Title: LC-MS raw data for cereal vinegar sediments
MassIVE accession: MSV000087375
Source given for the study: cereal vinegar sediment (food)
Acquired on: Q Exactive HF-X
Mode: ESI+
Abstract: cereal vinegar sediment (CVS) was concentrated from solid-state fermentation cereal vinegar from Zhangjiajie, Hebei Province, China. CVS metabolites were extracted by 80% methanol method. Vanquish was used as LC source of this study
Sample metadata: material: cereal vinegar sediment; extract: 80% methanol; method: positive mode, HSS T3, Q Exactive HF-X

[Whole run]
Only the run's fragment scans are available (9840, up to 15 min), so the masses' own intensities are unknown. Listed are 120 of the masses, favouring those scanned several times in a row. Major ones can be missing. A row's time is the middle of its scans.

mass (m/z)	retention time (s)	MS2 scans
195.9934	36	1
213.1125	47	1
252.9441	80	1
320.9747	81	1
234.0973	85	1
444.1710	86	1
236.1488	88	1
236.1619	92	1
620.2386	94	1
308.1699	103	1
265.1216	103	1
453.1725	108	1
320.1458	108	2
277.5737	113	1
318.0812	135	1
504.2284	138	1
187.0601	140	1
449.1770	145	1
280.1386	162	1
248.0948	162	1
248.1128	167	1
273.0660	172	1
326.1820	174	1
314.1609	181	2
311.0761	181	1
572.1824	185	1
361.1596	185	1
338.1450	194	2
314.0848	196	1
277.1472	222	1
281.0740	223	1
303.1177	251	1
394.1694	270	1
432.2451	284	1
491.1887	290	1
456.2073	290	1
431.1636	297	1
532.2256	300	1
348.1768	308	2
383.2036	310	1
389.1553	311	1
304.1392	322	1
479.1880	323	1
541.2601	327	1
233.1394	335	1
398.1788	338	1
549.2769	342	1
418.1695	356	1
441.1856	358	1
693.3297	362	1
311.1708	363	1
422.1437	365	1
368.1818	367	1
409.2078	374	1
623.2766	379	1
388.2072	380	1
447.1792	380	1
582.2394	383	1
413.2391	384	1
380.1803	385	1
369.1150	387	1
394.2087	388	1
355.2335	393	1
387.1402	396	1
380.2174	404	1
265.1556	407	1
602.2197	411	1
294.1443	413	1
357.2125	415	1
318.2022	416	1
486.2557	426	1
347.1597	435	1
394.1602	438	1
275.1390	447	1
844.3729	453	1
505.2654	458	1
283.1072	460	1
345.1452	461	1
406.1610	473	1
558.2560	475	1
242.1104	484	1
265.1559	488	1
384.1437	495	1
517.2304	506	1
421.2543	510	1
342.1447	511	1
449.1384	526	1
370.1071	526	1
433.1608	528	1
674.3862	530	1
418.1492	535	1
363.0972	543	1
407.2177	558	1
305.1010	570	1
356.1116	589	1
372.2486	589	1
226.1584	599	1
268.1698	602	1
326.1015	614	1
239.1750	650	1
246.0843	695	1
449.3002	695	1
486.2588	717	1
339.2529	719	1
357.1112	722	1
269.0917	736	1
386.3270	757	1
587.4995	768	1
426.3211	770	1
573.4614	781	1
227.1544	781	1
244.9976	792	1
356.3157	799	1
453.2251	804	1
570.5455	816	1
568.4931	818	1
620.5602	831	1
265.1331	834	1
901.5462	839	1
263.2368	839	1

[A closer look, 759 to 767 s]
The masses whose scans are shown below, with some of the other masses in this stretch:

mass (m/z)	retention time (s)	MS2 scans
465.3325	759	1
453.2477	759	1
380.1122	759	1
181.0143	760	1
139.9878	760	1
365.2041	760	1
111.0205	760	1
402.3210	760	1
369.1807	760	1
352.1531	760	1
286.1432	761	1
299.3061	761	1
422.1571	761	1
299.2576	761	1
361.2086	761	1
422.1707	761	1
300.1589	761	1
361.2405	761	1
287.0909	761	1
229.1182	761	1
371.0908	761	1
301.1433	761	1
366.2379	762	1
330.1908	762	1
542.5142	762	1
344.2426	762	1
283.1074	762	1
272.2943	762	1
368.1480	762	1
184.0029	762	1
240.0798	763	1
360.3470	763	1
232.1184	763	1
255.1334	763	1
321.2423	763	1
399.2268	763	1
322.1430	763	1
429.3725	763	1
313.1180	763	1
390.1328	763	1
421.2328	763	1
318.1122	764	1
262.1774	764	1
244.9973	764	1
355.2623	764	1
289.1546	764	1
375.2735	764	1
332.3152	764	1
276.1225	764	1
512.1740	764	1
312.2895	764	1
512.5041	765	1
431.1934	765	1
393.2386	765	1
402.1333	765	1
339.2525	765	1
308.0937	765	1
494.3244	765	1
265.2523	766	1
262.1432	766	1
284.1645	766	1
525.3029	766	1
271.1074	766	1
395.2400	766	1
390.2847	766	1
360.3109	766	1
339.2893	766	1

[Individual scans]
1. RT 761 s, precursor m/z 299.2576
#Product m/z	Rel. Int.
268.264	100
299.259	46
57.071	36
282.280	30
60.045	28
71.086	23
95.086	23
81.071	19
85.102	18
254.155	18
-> Fragments: 95.086 C7H11+, 81.071 C6H9+, 71.086 C5H11+, 57.071 C4H9+. Ion formula probably C18H35O3+.

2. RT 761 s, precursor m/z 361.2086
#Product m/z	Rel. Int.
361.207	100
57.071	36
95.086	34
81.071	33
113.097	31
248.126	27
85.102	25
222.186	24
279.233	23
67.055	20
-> By mass alone: 113.097 C7H13O+, 95.086 C7H11+, 85.102 C6H13+, 81.071 C6H9+, 67.055 C5H7+.

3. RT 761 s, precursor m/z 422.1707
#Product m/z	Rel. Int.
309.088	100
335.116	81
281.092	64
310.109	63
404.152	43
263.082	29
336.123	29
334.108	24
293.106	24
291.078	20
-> No annotation.

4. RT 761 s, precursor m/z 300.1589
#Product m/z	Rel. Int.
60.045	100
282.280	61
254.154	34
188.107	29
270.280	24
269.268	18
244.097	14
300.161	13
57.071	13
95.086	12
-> Composition C18H22NO3+; not identified further.

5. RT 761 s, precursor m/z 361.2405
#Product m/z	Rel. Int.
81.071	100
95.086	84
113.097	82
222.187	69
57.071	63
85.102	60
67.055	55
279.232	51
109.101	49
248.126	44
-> By mass alone: 113.097 C7H13O+, 109.101 C8H13+, 95.086 C7H11+, 85.102 C6H13+, 81.071 C6H9+. Tentative formulas, best first: C19H37O4S+, score 0.20.

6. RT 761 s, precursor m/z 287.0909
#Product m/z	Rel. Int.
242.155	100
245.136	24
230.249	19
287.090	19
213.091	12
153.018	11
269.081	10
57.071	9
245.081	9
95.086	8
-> Precursor loses C2H2O3 to 213.091. By mass alone: 95.086 C7H11+, 57.071 C4H9+.

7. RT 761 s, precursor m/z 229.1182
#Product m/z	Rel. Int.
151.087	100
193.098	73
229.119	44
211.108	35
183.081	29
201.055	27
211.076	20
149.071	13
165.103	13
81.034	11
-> Ion C10H17N2O4+, likely [M+H]+ of C10H16N2O4; structure open. Class: Diazines.

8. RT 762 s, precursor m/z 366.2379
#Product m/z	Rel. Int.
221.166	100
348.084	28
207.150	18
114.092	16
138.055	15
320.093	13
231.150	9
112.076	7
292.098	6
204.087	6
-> By mass alone: 138.055 C7H8NO2+, 114.092 C6H12NO+, 112.076 C6H10NO+.

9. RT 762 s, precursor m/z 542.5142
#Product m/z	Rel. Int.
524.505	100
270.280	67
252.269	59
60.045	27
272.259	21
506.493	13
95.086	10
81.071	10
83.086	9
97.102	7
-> Ion C33H68NO4+, likely [M+H]+ of C33H67NO4; structure open.

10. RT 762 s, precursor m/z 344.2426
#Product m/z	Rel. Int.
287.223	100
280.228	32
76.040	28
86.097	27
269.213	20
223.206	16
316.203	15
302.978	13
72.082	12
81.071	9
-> Ion C18H34NO5+, likely [M+H]+ of C18H33NO5; structure open. Class: Carboxylic acids and derivatives.
Chance of each structure for C18H33NO5 [M+H]+: 16-(carboxymethylamino)-16-oxohexadecanoic acid, O=C(O)CCCCCCCCCCCCCCC(=O)NCC(=O)O (in silico) (0.10); none of these (0.90)

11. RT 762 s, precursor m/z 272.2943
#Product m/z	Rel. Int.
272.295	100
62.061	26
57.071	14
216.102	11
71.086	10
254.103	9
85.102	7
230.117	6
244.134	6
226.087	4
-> Ion C17H38NO+, likely [M+H]+ of C17H37NO; structure open.

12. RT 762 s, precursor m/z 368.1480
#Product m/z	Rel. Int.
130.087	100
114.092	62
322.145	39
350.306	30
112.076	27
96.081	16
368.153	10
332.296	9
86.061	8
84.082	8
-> Precursor loses CH2O2 to 322.145. By mass alone: 130.087 C6H12NO2+, 114.092 C6H12NO+, 112.076 C6H10NO+, 96.081 C6H10N+, 86.061 C4H8NO+. Tentative formulas, best first: C21H22NO5+, score 0.39; C13H26N3O7S+, score 0.09.

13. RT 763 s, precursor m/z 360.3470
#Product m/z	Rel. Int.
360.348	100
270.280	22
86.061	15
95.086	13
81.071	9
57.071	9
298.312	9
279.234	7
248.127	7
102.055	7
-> By mass alone: 102.055 C4H8NO2+, 95.086 C7H11+, 86.061 C4H8NO+. Tentative formulas, best first: C21H46NO3+, score 0.85. Top candidate: [M+H]+ of C21H45NO3.

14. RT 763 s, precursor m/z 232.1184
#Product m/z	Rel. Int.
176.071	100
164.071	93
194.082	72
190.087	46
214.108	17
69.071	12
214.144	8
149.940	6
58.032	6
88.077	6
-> Ion formula probably C10H18NO5+.

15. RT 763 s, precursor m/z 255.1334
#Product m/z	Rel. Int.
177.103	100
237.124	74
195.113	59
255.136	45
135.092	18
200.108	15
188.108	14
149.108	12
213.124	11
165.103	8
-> Ion C12H19N2O4+, likely [M+H]+ of C12H18N2O4; structure open.

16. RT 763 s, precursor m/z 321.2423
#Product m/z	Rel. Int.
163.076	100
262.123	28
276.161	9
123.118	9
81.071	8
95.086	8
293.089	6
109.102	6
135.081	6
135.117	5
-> Composition C20H33O3+; not identified further.

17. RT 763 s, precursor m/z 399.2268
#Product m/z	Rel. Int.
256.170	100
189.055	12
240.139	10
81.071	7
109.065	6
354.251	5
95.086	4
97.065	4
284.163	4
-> By mass alone: 109.065 C7H9O+, 81.071 C6H9+. Tentative formulas, best first: C23H31N2O4+, score 0.19.

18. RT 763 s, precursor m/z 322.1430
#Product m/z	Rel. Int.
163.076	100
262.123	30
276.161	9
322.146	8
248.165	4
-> Precursor loses C2H4O2 to 262.123. Tentative formulas, best first: C20H20NO3+, score 0.26; C12H24N3O5S+, score 0.08.

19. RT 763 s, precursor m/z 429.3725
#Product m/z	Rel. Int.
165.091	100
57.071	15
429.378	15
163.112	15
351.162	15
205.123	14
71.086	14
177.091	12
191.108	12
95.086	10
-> Peaks explained: 205.123 C13H17O2+, 165.091 C10H13O2+, 163.112 C11H15O+, 57.071 C4H9+. Composition C29H49O2+; not identified further. Class: Prenol lipids.
Chance of each structure: Cc1c(C)c2c(c(C)c1O)C=CC(C)(CCCC(C)CCCC(C)CCCC(C)C)O2 as [M+H]+ (0.12); Tocopherylquinone, CC1=C(C)C(=O)C(CCC(C)(O)CCCC(C)CCCC(C)CCCC(C)C)=C(C)C1=O as [M+H-H2O]+ (0.09); Cc1c(C)c2c(c(C)c1O)CCC(C)(CCCC(C)CCCC(C)CCCC(C)(C)O)O2 as [M+H-H2O]+ (0.04); 13-hydroxy-alpha-tocopherol, Cc1c(C)c2c(c(C)c1O)CCC(C)(CCCC(C)CCCC(C)CCCC(C)CO)O2 as [M+H-H2O]+ (0.03); none of these (0.72)

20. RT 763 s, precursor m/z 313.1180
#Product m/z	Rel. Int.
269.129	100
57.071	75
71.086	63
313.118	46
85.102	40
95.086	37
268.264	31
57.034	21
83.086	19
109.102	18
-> Precursor loses CO2 to 269.129. By mass alone: 109.102 C8H13+, 95.086 C7H11+, 85.102 C6H13+, 83.086 C6H11+, 71.086 C5H11+.

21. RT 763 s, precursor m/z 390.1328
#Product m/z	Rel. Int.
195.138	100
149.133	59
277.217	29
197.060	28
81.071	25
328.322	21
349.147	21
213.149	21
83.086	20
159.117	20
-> By mass alone: 159.117 C12H15+, 149.133 C11H17+, 83.086 C6H11+, 81.071 C6H9+. Tentative formulas, best first: C15H24N3O7S+, score 0.38; C23H20NO5+, score 0.25.

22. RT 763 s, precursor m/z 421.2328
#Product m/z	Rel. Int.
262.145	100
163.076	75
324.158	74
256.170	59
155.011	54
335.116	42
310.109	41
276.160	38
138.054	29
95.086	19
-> By mass alone: 95.086 C7H11+. Tentative formulas, best first: C22H33N2O6+, score 0.14.

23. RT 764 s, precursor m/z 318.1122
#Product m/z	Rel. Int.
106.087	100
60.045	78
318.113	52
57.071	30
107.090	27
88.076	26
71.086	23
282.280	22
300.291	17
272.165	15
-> By mass alone: 106.087 C4H12NO2+, 88.076 C4H10NO+, 71.086 C5H11+, 60.045 C2H6NO+, 57.071 C4H9+. Tentative formulas, best first: C20H16NO3+, score 0.80.

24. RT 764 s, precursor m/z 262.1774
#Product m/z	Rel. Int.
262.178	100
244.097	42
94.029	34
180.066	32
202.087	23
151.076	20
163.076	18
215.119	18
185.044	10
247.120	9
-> Ion formula probably C14H25NNaO2+. This ion alone may not settle the call.

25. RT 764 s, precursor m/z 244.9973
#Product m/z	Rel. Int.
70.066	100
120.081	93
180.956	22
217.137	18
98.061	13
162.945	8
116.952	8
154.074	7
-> Unassigned.

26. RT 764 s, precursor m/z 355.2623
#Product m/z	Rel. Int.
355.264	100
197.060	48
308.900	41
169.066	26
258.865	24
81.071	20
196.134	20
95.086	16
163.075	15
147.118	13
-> Fragments: 169.066 C12H9O+, 163.075 C10H11O2+, 147.118 C11H15+, 95.086 C7H11+, 81.071 C6H9+. Ion C24H35O2+, likely [M+H-2H2O]+ of C24H38O4; structure open.

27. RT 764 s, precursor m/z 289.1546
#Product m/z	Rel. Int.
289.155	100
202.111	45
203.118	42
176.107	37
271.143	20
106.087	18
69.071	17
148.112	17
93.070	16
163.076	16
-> Ion formula probably C16H21N2O3+. The call may need more than this one scan.

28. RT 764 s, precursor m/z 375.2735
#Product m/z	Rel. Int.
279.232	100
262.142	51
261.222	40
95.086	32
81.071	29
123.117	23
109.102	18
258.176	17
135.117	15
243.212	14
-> Peaks explained: 279.232 C18H31O2+, 261.222 C18H29O+, 95.086 C7H11+, 81.071 C6H9+. Ion C20H39O6+, likely [M+H]+ of C20H38O6; structure open.

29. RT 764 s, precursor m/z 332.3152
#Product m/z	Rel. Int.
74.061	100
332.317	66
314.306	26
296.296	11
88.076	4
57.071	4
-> Peaks explained: 314.306 C19H40NO2+, 296.296 C19H38NO+, 74.061 C3H8NO+. Ion C19H42NO3+, likely [M+H]+ of C19H41NO3; structure open.
Chance of each structure for C19H41NO3 [M+H]+: 2-(methylamino)octadecane-1,3,4-triol, CCCCCCCCCCCCCCC(O)C(O)C(CO)NC (0.16); none of these (0.84)

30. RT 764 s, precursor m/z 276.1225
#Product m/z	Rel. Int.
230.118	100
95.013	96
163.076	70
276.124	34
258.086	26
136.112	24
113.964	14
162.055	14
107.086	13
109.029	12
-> Fragments: 230.118 C14H16NO2+, 163.076 C10H11O2+, 136.112 C9H14N+, 95.013 C5H3O2+. Ion C15H18NO4+, likely [M+H]+ of C15H17NO4; structure open.

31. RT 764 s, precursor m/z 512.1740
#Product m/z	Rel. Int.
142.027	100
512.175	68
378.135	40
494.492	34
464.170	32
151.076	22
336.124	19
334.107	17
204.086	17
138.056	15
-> By mass alone: 151.076 C9H11O2+, 138.056 C7H8NO2+.

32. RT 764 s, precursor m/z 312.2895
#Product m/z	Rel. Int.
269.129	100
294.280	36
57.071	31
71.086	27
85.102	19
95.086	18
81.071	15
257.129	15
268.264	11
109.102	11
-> Precursor loses H2O to 294.280. Composition C19H38NO2+; not identified further.

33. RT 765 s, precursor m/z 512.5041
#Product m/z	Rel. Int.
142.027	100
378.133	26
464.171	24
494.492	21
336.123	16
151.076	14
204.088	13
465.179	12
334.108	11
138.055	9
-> By mass alone: 138.055 C7H8NO2+.

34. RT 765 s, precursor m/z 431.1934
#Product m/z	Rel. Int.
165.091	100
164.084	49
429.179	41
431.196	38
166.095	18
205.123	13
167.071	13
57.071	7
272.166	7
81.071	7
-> By mass alone: 81.071 C6H9+, 57.071 C4H9+.

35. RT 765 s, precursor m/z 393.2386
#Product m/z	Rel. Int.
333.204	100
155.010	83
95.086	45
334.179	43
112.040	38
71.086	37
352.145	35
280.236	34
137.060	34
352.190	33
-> Ion formula probably C19H38O6P+. This scan alone may not settle the call.

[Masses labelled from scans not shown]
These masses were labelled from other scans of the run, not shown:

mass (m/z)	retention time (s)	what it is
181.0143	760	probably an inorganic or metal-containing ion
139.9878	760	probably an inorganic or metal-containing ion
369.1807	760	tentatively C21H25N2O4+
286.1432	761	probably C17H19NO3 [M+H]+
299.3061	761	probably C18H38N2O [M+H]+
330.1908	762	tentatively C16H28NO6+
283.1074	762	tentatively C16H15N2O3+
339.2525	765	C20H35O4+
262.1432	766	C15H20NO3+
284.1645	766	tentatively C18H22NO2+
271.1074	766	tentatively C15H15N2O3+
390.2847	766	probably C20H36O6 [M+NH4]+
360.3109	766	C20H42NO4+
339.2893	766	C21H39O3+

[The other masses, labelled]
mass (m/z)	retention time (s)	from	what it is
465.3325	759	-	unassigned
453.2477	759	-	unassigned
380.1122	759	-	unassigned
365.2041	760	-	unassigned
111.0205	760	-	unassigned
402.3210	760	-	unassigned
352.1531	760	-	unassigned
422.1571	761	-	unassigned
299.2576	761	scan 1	tentatively C18H35O3+
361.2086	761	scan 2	unassigned
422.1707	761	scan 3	unassigned
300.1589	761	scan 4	C18H22NO3+
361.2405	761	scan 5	unassigned
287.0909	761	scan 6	unassigned
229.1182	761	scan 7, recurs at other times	probably C10H16N2O4 [M+H]+ (perhaps background, or a peak's tail)
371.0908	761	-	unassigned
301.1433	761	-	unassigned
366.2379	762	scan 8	unassigned
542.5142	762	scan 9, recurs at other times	probably C33H67NO4 [M+H]+ (perhaps background, or a peak's tail)
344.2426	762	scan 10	probably C18H33NO5 [M+H]+
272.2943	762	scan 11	probably C17H37NO [M+H]+
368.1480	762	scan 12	unassigned
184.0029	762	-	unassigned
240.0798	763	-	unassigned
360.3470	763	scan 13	unassigned
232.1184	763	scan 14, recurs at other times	tentatively C10H18NO5+ (perhaps background, or a peak's tail)
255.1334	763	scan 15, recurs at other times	probably C12H18N2O4 [M+H]+ (perhaps background, or a peak's tail)
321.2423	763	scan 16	C20H33O3+
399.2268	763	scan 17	unassigned
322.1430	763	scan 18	unassigned
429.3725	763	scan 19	C29H49O2+
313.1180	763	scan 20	unassigned
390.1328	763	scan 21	unassigned
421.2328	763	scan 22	unassigned
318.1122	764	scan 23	unassigned
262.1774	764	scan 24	tentatively C14H25NNaO2+
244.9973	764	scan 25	unassigned
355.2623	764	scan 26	probably C24H38O4 [M+H-2H2O]+
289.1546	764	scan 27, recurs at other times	tentatively C16H21N2O3+ (perhaps background, or a peak's tail)
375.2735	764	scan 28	probably C20H38O6 [M+H]+
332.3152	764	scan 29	probably C19H41NO3 [M+H]+
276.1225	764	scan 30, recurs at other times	probably C15H17NO4 [M+H]+ (perhaps background, or a peak's tail)
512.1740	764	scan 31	unassigned
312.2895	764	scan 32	C19H38NO2+
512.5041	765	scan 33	unassigned
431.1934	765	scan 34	unassigned
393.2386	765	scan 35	tentatively C19H38O6P+
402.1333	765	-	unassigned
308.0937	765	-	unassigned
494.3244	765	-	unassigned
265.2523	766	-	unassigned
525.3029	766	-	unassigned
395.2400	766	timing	probably [M+Na]+ of the molecule that gives 390.2847 (C20H36O6)

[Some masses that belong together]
- At 766 s, 2 masses probably come from one molecule, C20H36O6: 390.2847 [M+NH4]+ and 395.2400 [M+Na]+.